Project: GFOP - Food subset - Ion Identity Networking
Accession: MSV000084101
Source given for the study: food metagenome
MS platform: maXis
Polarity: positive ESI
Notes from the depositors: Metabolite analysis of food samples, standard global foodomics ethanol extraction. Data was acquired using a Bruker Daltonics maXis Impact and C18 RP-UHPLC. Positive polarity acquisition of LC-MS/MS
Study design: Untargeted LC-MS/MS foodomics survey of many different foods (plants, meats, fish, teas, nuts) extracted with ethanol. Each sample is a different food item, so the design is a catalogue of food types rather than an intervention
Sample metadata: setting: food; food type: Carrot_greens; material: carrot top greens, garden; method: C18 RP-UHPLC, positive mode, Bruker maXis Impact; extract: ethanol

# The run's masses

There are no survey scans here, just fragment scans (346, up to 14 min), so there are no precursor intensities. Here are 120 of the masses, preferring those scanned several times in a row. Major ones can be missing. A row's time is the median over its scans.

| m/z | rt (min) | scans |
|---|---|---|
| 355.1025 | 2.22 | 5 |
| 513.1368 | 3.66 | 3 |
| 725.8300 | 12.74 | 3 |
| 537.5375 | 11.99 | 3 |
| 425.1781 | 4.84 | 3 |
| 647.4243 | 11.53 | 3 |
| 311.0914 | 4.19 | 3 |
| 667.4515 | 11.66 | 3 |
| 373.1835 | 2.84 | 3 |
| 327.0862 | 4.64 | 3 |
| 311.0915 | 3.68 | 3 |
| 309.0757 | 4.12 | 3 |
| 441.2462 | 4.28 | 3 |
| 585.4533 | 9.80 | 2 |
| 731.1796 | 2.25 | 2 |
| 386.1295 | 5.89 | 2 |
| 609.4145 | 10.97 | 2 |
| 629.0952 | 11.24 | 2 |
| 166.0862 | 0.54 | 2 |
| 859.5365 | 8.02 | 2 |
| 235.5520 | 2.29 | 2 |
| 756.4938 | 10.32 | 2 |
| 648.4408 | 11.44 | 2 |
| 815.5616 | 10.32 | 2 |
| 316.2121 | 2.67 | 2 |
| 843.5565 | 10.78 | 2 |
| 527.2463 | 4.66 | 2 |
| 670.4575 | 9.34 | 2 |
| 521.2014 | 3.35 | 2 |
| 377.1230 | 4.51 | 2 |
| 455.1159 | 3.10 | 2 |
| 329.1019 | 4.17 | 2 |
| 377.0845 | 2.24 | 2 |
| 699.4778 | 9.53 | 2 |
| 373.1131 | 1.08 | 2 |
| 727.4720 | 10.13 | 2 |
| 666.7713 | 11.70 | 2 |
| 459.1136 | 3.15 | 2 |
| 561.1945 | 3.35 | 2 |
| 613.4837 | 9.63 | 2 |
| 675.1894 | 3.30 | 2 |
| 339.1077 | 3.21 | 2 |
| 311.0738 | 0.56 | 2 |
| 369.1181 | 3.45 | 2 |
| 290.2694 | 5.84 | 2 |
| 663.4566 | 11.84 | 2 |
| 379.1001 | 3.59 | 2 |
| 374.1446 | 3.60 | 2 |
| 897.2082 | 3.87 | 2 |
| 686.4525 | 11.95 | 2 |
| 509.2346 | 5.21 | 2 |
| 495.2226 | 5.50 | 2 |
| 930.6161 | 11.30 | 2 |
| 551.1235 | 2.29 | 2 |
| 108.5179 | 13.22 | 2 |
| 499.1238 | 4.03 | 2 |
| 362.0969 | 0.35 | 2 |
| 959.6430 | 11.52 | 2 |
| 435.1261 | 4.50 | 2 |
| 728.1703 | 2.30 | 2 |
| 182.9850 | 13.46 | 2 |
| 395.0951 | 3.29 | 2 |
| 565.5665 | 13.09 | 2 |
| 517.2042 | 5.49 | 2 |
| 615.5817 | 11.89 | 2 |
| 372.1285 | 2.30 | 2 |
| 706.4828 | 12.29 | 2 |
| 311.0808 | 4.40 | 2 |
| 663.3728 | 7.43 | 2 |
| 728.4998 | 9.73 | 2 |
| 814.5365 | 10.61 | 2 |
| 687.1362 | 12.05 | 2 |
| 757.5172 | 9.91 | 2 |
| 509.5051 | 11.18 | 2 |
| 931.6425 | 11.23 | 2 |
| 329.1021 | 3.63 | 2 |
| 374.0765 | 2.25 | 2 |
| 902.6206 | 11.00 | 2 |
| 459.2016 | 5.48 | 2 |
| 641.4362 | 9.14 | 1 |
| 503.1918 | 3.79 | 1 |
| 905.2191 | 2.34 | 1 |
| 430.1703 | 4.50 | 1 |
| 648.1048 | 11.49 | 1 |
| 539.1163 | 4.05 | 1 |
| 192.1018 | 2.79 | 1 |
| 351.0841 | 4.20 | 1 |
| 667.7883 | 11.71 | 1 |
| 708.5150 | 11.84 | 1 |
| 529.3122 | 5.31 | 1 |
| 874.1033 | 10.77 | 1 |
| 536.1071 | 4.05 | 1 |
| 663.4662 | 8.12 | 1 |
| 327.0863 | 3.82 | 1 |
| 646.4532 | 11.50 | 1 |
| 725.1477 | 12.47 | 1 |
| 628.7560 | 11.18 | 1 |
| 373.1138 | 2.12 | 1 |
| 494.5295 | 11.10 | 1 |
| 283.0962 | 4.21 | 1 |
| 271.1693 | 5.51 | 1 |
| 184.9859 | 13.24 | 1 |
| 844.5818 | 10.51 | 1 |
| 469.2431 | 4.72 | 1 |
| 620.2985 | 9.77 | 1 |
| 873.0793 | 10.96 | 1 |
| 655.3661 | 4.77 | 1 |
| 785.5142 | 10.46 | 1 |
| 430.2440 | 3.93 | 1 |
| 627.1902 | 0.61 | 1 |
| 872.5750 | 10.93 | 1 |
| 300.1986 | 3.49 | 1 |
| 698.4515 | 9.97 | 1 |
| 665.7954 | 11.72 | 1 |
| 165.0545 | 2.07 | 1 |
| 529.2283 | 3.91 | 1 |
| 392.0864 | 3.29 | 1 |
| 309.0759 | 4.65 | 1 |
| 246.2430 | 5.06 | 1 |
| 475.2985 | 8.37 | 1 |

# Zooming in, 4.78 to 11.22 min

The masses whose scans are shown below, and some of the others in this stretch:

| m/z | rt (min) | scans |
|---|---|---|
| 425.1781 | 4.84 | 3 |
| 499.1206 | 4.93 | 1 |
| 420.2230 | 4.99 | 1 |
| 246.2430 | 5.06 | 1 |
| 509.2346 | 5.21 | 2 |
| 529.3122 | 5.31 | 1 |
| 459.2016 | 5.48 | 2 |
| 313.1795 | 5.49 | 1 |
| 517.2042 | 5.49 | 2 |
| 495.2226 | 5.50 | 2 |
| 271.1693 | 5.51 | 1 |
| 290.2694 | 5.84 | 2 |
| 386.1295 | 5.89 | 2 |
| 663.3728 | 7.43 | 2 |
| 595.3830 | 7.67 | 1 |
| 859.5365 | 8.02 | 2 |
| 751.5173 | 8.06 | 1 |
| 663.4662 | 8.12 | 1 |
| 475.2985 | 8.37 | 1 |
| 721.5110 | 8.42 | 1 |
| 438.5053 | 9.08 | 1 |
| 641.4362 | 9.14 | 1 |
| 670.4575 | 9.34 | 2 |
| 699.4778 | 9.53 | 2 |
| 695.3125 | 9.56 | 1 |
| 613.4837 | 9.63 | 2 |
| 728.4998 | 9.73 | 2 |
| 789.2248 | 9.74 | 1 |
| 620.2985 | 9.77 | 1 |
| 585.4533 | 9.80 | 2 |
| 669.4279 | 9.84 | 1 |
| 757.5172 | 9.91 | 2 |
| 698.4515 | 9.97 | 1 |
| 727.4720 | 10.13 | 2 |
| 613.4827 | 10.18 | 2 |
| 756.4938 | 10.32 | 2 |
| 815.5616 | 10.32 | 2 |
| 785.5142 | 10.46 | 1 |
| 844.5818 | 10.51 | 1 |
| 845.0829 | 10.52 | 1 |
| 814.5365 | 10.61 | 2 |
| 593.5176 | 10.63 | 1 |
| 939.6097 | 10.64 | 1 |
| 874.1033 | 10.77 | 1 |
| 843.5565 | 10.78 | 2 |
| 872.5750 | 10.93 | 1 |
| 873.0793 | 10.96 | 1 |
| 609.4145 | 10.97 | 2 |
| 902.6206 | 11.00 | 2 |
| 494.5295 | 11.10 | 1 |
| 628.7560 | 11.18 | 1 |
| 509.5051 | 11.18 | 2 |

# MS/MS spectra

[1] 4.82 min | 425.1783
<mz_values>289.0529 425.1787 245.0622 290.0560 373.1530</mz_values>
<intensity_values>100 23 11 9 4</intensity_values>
Tentative composition C19H30NaO9+. A better scan would help confirm this.
Ranked candidates for C19H30O9 [M+Na]+: 0.13 C=CC(C)(CCC=C(C)C)OC1OC(COC(=O)CC(=O)O)C(O)C(O)C1O | 0.13 CC(C)=CCCC(C)=CCOC1OC(COC(=O)CC(=O)O)C(O)C(O)C1O | 0.74 other
Peaks: 245.0622 C8H14NaO7+ (loss of C11H16O2) | 289.0529 C9H14NaO9+ (loss of C10H16) | 425.1787 precursor

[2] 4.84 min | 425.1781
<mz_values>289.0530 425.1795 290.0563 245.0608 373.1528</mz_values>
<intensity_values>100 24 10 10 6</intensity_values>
C19H30NaO9+; most likely C19H30O9 as [M+Na]+. No structure assigned. A better scan would help confirm this.
Ranked candidates for C19H30O9 [M+Na]+: 0.15 C=CC(C)(CCC=C(C)C)OC1OC(COC(=O)CC(=O)O)C(O)C(O)C1O | 0.15 CC(C)=CCCC(C)=CCOC1OC(COC(=O)CC(=O)O)C(O)C(O)C1O | 0.70 other
Peaks: 289.0530 C9H14NaO9+ (loss of C10H16) | 425.1795 precursor

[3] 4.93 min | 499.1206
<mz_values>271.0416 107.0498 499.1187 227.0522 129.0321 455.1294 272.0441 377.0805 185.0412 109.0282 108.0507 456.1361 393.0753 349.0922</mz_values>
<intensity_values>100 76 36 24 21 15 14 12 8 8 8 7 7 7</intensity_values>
C23H24NaO11+; most likely C23H24O11 as [M+Na]+. No structure assigned.
Ranked candidates for C23H24O11 [M+Na]+: 0.20 O=C(O)CC(=O)OCC1OC(Oc2ccccc2COC(=O)c2ccccc2)C(O)C(O)C1O (in silico) | 0.80 other
Peaks: 107.0498 C7H7O+ | 109.0282 C6H5O2+ | 185.0412 C6H10NaO5+ | 227.0522 C8H12NaO6+ | 271.0416 C9H12NaO8+ | 349.0922 C17H17O8+ (loss of C6H7NaO3) | 455.1294 C22H24NaO9+ (loss of CO2) | 499.1187 precursor

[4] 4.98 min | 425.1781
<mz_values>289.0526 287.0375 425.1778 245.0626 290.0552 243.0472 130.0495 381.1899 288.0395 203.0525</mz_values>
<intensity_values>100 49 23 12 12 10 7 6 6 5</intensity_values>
C19H30NaO9+; most likely C19H30O9 as [M+Na]+. No structure assigned.
Ranked candidates for C19H30O9 [M+Na]+: 0.49 C=CC(C)(CCC=C(C)C)OC1OC(COC(=O)CC(=O)O)C(O)C(O)C1O | 0.18 CC(C)=CCCC(C)=CCOC1OC(COC(=O)CC(=O)O)C(O)C(O)C1O | 0.33 other
Peaks: 203.0525 C6H12NaO6+ | 243.0472 C8H12NaO7+ (loss of C11H18O2) | 245.0626 C8H14NaO7+ (loss of C11H16O2) | 287.0375 C9H12NaO9+ (loss of C10H18) | 289.0526 C9H14NaO9+ (loss of C10H16) | 381.1899 C18H30NaO7+ (loss of CO2) | 425.1778 precursor

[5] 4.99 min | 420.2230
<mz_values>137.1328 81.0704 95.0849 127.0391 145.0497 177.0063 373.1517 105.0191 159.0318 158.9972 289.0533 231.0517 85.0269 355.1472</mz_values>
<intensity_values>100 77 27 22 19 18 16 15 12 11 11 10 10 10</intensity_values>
C19H34NO9+; most likely C19H30O9 as [M+NH4]+. No structure assigned.
Ranked candidates for C19H30O9 [M+NH4]+: 0.44 C=CC(C)(CCC=C(C)C)OC1OC(COC(=O)CC(=O)O)C(O)C(O)C1O | 0.33 CC(C)=CCCC(C)=CCOC1OC(COC(=O)CC(=O)O)C(O)C(O)C1O | 0.23 other
Peaks: 81.0704 C6H9+ | 95.0849 C7H11+ | 105.0191 C3H5O4+ | 127.0391 C6H7O3+ | 137.1328 C10H17+ | 145.0497 C6H9O4+ | 159.0318 C9H5NO2+• | 231.0517 C12H9NO4+•

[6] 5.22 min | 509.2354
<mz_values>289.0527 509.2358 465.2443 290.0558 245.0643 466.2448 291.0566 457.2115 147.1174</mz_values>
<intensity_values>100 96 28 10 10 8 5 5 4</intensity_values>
C24H38NaO10+; most likely C24H38O10 as [M+Na]+. No structure assigned.
Peaks: 147.1174 C11H15+ | 289.0527 C9H14NaO9+ | 465.2443 C23H38NaO8+ (loss of CO2) | 509.2358 precursor

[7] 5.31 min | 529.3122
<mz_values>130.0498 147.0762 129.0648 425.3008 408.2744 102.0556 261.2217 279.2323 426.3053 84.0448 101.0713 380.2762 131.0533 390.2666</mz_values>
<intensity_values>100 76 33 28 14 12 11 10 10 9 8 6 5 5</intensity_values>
Tentative composition C26H45N2O9+.
Peaks: 84.0448 C4H6NO+ | 101.0713 C4H9N2O+ | 102.0556 C4H8NO2+ | 129.0648 C5H9N2O2+ | 130.0498 C5H8NO3+ | 147.0762 C5H11N2O3+ | 261.2217 C18H29O+ | 279.2323 C18H31O2+ | 408.2744 C23H38NO5+ (loss of C3H7NO4) | 425.3008 C23H41N2O5+ (loss of C3H4O4)

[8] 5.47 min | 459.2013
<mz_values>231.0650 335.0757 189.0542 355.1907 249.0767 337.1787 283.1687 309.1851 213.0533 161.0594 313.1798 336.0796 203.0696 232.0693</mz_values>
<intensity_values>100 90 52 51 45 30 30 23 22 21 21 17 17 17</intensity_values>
Tentative composition C25H31O8+.
Peaks: 161.0594 C10H9O2+ | 189.0542 C11H9O3+ | 203.0696 C12H11O3+ | 213.0533 C13H9O3+ | 231.0650 C13H11O4+ | 249.0767 C13H13O5+ | 283.1687 C19H23O2+ (loss of C6H8O6) | 309.1851 C21H25O2+ (loss of C4H6O6) | 313.1798 C20H25O3+ (loss of C5H6O5) | 335.0757 C16H15O8+ (loss of C9H16) | 337.1787 C22H25O3+ (loss of C3H6O5) | 355.1907 C22H27O4+ (loss of C3H4O4)

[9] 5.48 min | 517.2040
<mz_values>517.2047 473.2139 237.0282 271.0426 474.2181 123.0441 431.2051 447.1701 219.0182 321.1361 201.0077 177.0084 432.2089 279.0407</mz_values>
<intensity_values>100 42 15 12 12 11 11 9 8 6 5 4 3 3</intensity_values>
C25H34NaO10+; most likely C25H34O10 as [M+Na]+. No structure assigned.
Peaks: 123.0441 C7H7O2+ | 271.0426 C9H12NaO8+ | 473.2139 C24H34NaO8+ (loss of CO2) | 517.2047 precursor

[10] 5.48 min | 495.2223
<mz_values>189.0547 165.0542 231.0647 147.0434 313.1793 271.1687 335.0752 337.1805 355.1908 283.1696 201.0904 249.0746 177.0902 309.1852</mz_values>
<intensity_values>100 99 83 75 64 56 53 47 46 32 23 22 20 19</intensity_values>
Comes out with scan 9, and the two masses fit one molecule, C25H34O10, as [M+Na]+ there and [M+H]+ here. So this ion is probably C25H35O10+.
Peaks: 147.0434 C9H7O2+ | 165.0542 C9H9O3+ | 177.0902 C11H13O2+ | 189.0547 C11H9O3+ | 201.0904 C13H13O2+ | 231.0647 C13H11O4+ | 249.0746 C13H13O5+ | 271.1687 C18H23O2+ | 283.1696 C19H23O2+ | 309.1852 C21H25O2+ (loss of C4H10O8) | 313.1793 C20H25O3+ (loss of C5H10O7) | 335.0752 C16H15O8+ (loss of C9H20O2) | 337.1805 C22H25O3+ | 355.1908 C22H27O4+ (loss of C3H8O6)

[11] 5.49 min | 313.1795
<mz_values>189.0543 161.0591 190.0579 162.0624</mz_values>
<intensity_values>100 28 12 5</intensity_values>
Composition C20H25O3+; not identified further.
Peaks: 161.0591 C10H9O2+ (loss of C10H16O) | 189.0543 C11H9O3+ (loss of C9H16)

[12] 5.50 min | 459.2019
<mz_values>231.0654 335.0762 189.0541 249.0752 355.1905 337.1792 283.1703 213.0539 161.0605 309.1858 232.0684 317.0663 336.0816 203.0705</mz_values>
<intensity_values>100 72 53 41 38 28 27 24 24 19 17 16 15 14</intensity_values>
Tentative composition C25H31O8+.
Peaks: 161.0605 C10H9O2+ | 189.0541 C11H9O3+ | 203.0705 C12H11O3+ | 213.0539 C13H9O3+ | 231.0654 C13H11O4+ | 249.0752 C13H13O5+ | 283.1703 C19H23O2+ (loss of C6H8O6) | 309.1858 C21H25O2+ (loss of C4H6O6) | 317.0663 C16H13O7+ (loss of C9H18O) | 335.0762 C16H15O8+ (loss of C9H16) | 337.1792 C22H25O3+ (loss of C3H6O5) | 355.1905 C22H27O4+ (loss of C3H4O4)

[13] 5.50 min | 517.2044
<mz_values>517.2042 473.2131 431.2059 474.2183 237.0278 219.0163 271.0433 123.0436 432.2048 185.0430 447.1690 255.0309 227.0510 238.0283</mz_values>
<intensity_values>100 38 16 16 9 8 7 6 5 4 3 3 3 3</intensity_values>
C25H34NaO10+; most likely C25H34O10 as [M+Na]+. No structure assigned.
Peaks: 123.0436 C7H7O2+ | 473.2131 C24H34NaO8+ (loss of CO2) | 517.2042 precursor

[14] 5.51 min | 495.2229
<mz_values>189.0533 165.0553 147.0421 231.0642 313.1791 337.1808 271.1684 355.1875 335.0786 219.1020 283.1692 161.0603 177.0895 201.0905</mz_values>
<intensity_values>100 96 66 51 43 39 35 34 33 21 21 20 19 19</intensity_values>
Appears at about the same time as scan 9, and together they fit one molecule, C25H34O10, as [M+Na]+ there and [M+H]+ here. The ion is then C25H35O10+.
Peaks: 161.0603 C10H9O2+ | 165.0553 C9H9O3+ | 201.0905 C13H13O2+ | 219.1020 C13H15O3+ | 231.0642 C13H11O4+ | 271.1684 C18H23O2+ | 283.1692 C19H23O2+ | 313.1791 C20H25O3+ (loss of C5H10O7) | 337.1808 C22H25O3+

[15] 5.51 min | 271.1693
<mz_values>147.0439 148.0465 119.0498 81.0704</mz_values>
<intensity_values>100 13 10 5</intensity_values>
Composition C18H23O2+; not identified further.
Peaks: 81.0704 C6H9+ (loss of C12H14O2) | 119.0498 C8H7O+ (loss of C10H16O) | 147.0439 C9H7O2+ (loss of C9H16)

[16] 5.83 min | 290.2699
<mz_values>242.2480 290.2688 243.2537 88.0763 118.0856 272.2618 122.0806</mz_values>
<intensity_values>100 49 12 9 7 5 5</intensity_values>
C16H36NO3+; most likely C16H35NO3 as [M+H]+. No structure assigned.
Ranked candidates for C16H35NO3 [M+H]+: 0.46 N,N-bis(2-hydroxyethyl)dodecan-1-amine oxide, CCCCCCCCCCCC[N+]([O-])(CCO)CCO | 0.54 other
Peaks: 88.0763 C4H10NO+ | 118.0856 C5H12NO2+ (loss of C11H24O) | 122.0806 C4H12NO3+ (loss of C12H24) | 242.2480 C15H32NO+ (loss of CH4O2) | 290.2688 precursor

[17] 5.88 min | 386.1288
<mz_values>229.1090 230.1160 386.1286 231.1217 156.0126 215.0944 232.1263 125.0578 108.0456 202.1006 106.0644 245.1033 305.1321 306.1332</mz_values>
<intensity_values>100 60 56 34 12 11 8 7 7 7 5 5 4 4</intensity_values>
C18H20N5O3S+; most likely C18H19N5O3S as [M+H]+. No structure assigned.
Ranked candidates for C18H19N5O3S [M+H]+: 0.11 Nc1ccc(S(=O)(=O)Nc2nc3ccccc3nc2N2CCOCC2)cc1 | 0.89 other
Peaks: 106.0644 C7H8N+ | 215.0944 C13H13NO2+• | 229.1090 C12H13N4O+ (loss of C6H7NO2S) | 230.1160 C12H14N4O+• | 245.1033 C12H13N4O2+ (loss of C6H7NOS) | 306.1332 C17H16N5O+ (loss of CH4O2S) | 386.1286 precursor

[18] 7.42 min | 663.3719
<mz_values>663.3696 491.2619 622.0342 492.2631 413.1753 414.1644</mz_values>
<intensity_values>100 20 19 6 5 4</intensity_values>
Tentative composition C34H56NaO11+. This spectrum alone may not be enough to confirm it.

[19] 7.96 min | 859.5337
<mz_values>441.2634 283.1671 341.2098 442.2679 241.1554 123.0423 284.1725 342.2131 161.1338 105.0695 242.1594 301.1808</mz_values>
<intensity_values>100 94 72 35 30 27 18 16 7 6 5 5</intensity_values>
Tentative composition C50H76NaO10+. Class: Prenol lipids.
Peaks: 105.0695 C8H9+ | 123.0423 C5H8NaO2+ | 241.1554 C15H22NaO+ | 283.1671 C17H24NaO2+ | 301.1808 C19H25O3+

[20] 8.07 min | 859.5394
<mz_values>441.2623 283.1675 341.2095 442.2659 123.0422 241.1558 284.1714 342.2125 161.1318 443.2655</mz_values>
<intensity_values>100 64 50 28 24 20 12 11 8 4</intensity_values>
Tentative composition C50H76NaO10+. Class: Prenol lipids.
Peaks: 123.0422 C5H8NaO2+ | 161.1318 C12H17+ | 241.1558 C15H22NaO+

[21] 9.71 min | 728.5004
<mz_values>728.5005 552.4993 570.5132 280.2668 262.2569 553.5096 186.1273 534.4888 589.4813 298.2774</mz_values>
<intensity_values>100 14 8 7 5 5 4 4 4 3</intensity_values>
Tentative composition C40H73NO8P+. What was isolated is the M+2 isotope of that ion.

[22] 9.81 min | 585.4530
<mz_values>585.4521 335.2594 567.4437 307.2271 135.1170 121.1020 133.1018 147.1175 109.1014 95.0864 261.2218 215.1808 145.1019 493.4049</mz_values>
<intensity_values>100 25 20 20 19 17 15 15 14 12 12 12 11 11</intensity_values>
Tentative composition C37H61O5+.
Peaks: 95.0864 C7H11+ | 109.1014 C8H13+ | 121.1020 C9H13+ | 133.1018 C10H13+ | 135.1170 C10H15+ | 145.1019 C11H13+ | 147.1175 C11H15+ | 261.2218 C18H29O+ | 307.2271 C19H31O3+ | 335.2594 C21H35O3+ | 493.4049 C34H53O2+ (loss of C3H8O3) | 585.4521 precursor

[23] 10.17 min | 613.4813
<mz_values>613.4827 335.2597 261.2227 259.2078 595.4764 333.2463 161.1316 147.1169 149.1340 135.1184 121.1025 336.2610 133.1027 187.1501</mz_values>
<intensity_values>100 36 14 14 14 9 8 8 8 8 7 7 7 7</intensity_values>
Composition C39H65O5+; not identified further. A better scan would help confirm this.

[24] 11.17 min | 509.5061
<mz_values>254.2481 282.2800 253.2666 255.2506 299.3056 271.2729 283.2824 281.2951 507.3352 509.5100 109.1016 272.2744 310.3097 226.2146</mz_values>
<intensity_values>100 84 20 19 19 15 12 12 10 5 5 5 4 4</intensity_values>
C32H65N2O2+; most likely C32H64N2O2 as [M+H]+. No structure assigned.
Ranked candidates for C32H64N2O2 [M+H]+: 0.50 N-[2-(tetradecanoylamino)ethyl]hexadecanamide, CCCCCCCCCCCCCCCC(=O)NCCNC(=O)CCCCCCCCCCCCC | 0.50 other
Peaks: 109.1016 C8H13+ | 254.2481 C16H32NO+ | 271.2729 C16H35N2O+ | 281.2951 C18H37N2+ | 282.2800 C18H36NO+ | 299.3056 C18H39N2O+ | 310.3097 C20H40NO+ (loss of C12H25NO)

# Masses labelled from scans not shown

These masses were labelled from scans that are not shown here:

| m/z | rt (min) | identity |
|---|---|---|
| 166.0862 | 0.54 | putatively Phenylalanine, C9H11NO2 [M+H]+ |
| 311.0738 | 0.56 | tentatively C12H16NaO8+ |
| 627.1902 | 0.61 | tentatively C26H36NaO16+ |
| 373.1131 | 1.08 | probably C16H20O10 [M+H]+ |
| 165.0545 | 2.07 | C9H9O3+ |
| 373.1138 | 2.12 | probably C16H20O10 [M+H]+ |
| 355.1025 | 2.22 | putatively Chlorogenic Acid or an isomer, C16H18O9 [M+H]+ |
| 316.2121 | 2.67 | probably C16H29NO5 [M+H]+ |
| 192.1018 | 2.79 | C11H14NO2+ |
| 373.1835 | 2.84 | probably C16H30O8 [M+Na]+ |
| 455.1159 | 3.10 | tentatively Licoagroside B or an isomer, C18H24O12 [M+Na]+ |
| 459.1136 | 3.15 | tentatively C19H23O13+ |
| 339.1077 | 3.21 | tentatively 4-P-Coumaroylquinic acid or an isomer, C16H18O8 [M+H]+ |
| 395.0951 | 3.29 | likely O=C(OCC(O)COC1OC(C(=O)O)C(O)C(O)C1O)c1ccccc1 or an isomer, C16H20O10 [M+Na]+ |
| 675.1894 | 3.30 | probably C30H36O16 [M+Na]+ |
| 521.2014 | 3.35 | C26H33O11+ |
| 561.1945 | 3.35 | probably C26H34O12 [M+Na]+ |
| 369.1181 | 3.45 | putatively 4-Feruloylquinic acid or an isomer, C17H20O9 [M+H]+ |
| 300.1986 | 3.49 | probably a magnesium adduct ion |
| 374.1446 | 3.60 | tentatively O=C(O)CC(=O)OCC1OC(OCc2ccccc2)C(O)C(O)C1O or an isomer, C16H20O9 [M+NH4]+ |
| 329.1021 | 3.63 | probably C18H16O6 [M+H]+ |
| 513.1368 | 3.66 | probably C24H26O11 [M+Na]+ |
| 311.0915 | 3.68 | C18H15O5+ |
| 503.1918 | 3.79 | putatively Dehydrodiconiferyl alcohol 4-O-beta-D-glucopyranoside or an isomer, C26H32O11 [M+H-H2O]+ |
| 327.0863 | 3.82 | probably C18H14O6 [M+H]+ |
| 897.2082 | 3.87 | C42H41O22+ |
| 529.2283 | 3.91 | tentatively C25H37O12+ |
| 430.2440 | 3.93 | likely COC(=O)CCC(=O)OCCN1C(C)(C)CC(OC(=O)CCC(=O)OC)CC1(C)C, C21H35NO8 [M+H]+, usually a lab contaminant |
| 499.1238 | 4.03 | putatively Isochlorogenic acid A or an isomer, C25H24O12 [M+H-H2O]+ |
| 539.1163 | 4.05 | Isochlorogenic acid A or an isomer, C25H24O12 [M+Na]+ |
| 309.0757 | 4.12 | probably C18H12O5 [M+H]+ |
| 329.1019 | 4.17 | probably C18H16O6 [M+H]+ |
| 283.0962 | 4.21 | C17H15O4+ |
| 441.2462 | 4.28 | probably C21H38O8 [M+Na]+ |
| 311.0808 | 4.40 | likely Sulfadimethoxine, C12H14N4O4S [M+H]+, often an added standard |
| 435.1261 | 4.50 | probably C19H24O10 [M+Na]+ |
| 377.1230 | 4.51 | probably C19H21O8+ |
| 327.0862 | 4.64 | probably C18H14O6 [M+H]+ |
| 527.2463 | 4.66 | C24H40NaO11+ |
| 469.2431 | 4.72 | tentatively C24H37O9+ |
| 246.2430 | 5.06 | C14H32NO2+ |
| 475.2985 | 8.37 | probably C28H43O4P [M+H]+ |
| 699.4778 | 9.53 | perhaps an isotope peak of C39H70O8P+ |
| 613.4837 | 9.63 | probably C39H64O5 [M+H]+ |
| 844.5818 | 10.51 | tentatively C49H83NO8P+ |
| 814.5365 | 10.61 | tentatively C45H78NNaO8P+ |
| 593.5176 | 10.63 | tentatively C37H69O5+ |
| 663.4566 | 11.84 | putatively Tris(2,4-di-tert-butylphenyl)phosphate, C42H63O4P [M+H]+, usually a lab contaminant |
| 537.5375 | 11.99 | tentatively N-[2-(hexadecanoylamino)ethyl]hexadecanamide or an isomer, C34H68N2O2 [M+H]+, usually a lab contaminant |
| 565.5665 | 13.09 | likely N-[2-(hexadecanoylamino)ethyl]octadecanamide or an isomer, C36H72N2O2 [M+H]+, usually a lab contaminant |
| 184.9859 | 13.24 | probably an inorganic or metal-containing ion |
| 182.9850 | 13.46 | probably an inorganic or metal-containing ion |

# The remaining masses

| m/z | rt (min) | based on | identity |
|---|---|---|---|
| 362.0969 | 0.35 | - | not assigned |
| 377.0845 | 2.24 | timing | probably [M+Na]+ of the molecule that gives 355.1025 (putatively Chlorogenic Acid or an isomer) |
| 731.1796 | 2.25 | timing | probably [2M+Na]+ of the molecule that gives 355.1025 (putatively Chlorogenic Acid or an isomer) |
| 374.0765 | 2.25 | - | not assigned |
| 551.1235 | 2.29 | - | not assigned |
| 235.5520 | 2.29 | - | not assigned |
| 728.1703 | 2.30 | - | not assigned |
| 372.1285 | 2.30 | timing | probably [M+NH4]+ of the molecule that gives 355.1025 (putatively Chlorogenic Acid or an isomer) |
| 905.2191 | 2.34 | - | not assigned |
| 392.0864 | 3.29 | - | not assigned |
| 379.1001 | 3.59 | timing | probably [M+Na]+ of the molecule that gives 374.1446 (tentatively O=C(O)CC(=O)OCC1OC(OCc2ccccc2)C(O)C(O)C1O or an isomer) |
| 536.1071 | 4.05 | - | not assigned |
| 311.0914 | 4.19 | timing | probably [M+H-H2O]+ of the molecule that gives 329.1019 (C18H16O6) |
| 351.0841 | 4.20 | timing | probably [M+Na]+ of the molecule that gives 329.1019 (C18H16O6) |
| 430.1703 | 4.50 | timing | probably [M+NH4]+ of the molecule that gives 435.1261 (C19H24O10) |
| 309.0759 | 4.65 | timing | probably [M+H-H2O]+ of the molecule that gives 327.0862 (C18H14O6) |
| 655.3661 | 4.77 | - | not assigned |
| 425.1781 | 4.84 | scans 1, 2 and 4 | probably C19H30O9 [M+Na]+ |
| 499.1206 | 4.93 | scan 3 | probably C23H24O11 [M+Na]+ |
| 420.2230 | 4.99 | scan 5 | probably C19H30O9 [M+NH4]+ |
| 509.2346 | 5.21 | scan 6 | probably C24H38O10 [M+Na]+ |
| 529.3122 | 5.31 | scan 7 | tentatively C26H45N2O9+ |
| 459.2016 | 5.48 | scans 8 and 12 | tentatively C25H31O8+ |
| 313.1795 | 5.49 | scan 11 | C20H25O3+ |
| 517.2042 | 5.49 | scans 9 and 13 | probably C25H34O10 [M+Na]+ |
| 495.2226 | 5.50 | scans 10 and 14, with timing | probably [M+H]+ of the molecule that gives 517.2042 (C25H34O10) |
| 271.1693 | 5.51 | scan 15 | C18H23O2+ |
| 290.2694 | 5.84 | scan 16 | probably C16H35NO3 [M+H]+ |
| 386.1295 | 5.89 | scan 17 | probably C18H19N5O3S [M+H]+ |
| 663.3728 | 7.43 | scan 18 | tentatively C34H56NaO11+ |
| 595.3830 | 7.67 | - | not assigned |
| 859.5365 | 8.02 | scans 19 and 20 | tentatively C50H76NaO10+ |
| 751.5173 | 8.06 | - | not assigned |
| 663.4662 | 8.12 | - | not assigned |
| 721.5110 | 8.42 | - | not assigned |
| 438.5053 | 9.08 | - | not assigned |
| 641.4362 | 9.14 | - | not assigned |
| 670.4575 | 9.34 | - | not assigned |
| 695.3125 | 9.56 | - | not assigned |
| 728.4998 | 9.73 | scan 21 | perhaps an isotope peak of C40H73NO8P+ |
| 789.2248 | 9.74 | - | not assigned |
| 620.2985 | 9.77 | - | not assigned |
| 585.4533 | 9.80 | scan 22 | tentatively C37H61O5+ |
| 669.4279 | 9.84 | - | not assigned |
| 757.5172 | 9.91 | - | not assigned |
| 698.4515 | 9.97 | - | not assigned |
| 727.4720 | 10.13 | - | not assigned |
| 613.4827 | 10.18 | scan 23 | probably C39H65O5+ |
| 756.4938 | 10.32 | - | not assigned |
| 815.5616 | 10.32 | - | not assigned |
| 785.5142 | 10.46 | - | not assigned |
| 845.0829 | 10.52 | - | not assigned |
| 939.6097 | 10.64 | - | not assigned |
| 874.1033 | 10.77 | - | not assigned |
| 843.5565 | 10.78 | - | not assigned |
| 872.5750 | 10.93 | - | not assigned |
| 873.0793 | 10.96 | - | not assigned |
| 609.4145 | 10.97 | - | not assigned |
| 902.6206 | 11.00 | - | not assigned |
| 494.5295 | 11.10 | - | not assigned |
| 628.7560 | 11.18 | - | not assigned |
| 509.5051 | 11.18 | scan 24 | probably C32H64N2O2 [M+H]+ |
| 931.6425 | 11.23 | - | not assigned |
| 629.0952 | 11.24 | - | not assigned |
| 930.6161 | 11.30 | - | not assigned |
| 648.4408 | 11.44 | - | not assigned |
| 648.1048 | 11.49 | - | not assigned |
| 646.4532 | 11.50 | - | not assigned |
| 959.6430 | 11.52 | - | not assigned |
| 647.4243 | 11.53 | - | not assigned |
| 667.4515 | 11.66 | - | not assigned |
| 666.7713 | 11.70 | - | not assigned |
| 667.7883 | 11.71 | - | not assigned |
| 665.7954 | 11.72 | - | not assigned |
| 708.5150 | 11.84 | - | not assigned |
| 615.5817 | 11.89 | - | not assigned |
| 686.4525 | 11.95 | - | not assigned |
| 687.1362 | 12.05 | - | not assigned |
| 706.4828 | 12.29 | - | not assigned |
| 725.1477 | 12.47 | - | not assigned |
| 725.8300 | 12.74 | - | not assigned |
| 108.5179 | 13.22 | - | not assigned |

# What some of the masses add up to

- At 2.22 min, 4 masses probably come from one molecule, putatively Chlorogenic Acid or an isomer (C16H18O9): 355.1025 [M+H]+, 377.0845 [M+Na]+, 372.1285 [M+NH4]+ and 731.1796 [2M+Na]+.
- At 3.60 min, 2 masses probably come from one molecule, tentatively O=C(O)CC(=O)OCC1OC(OCc2ccccc2)C(O)C(O)C1O or an isomer (C16H20O9): 374.1446 [M+NH4]+ and 379.1001 [M+Na]+.
- At 4.17 min, 3 masses probably come from one molecule, C18H16O6: 329.1019 [M+H]+, 351.0841 [M+Na]+ and 311.0914 [M+H-H2O]+.
- At 4.50 min, 2 masses probably come from one molecule, C19H24O10: 435.1261 [M+Na]+ and 430.1703 [M+NH4]+.
- At 4.64 min, 2 masses probably come from one molecule, C18H14O6: 327.0862 [M+H]+ and 309.0759 [M+H-H2O]+.
- At 5.49 min, 2 masses probably come from one molecule, C25H34O10: 517.2042 [M+Na]+ and 495.2226 [M+H]+.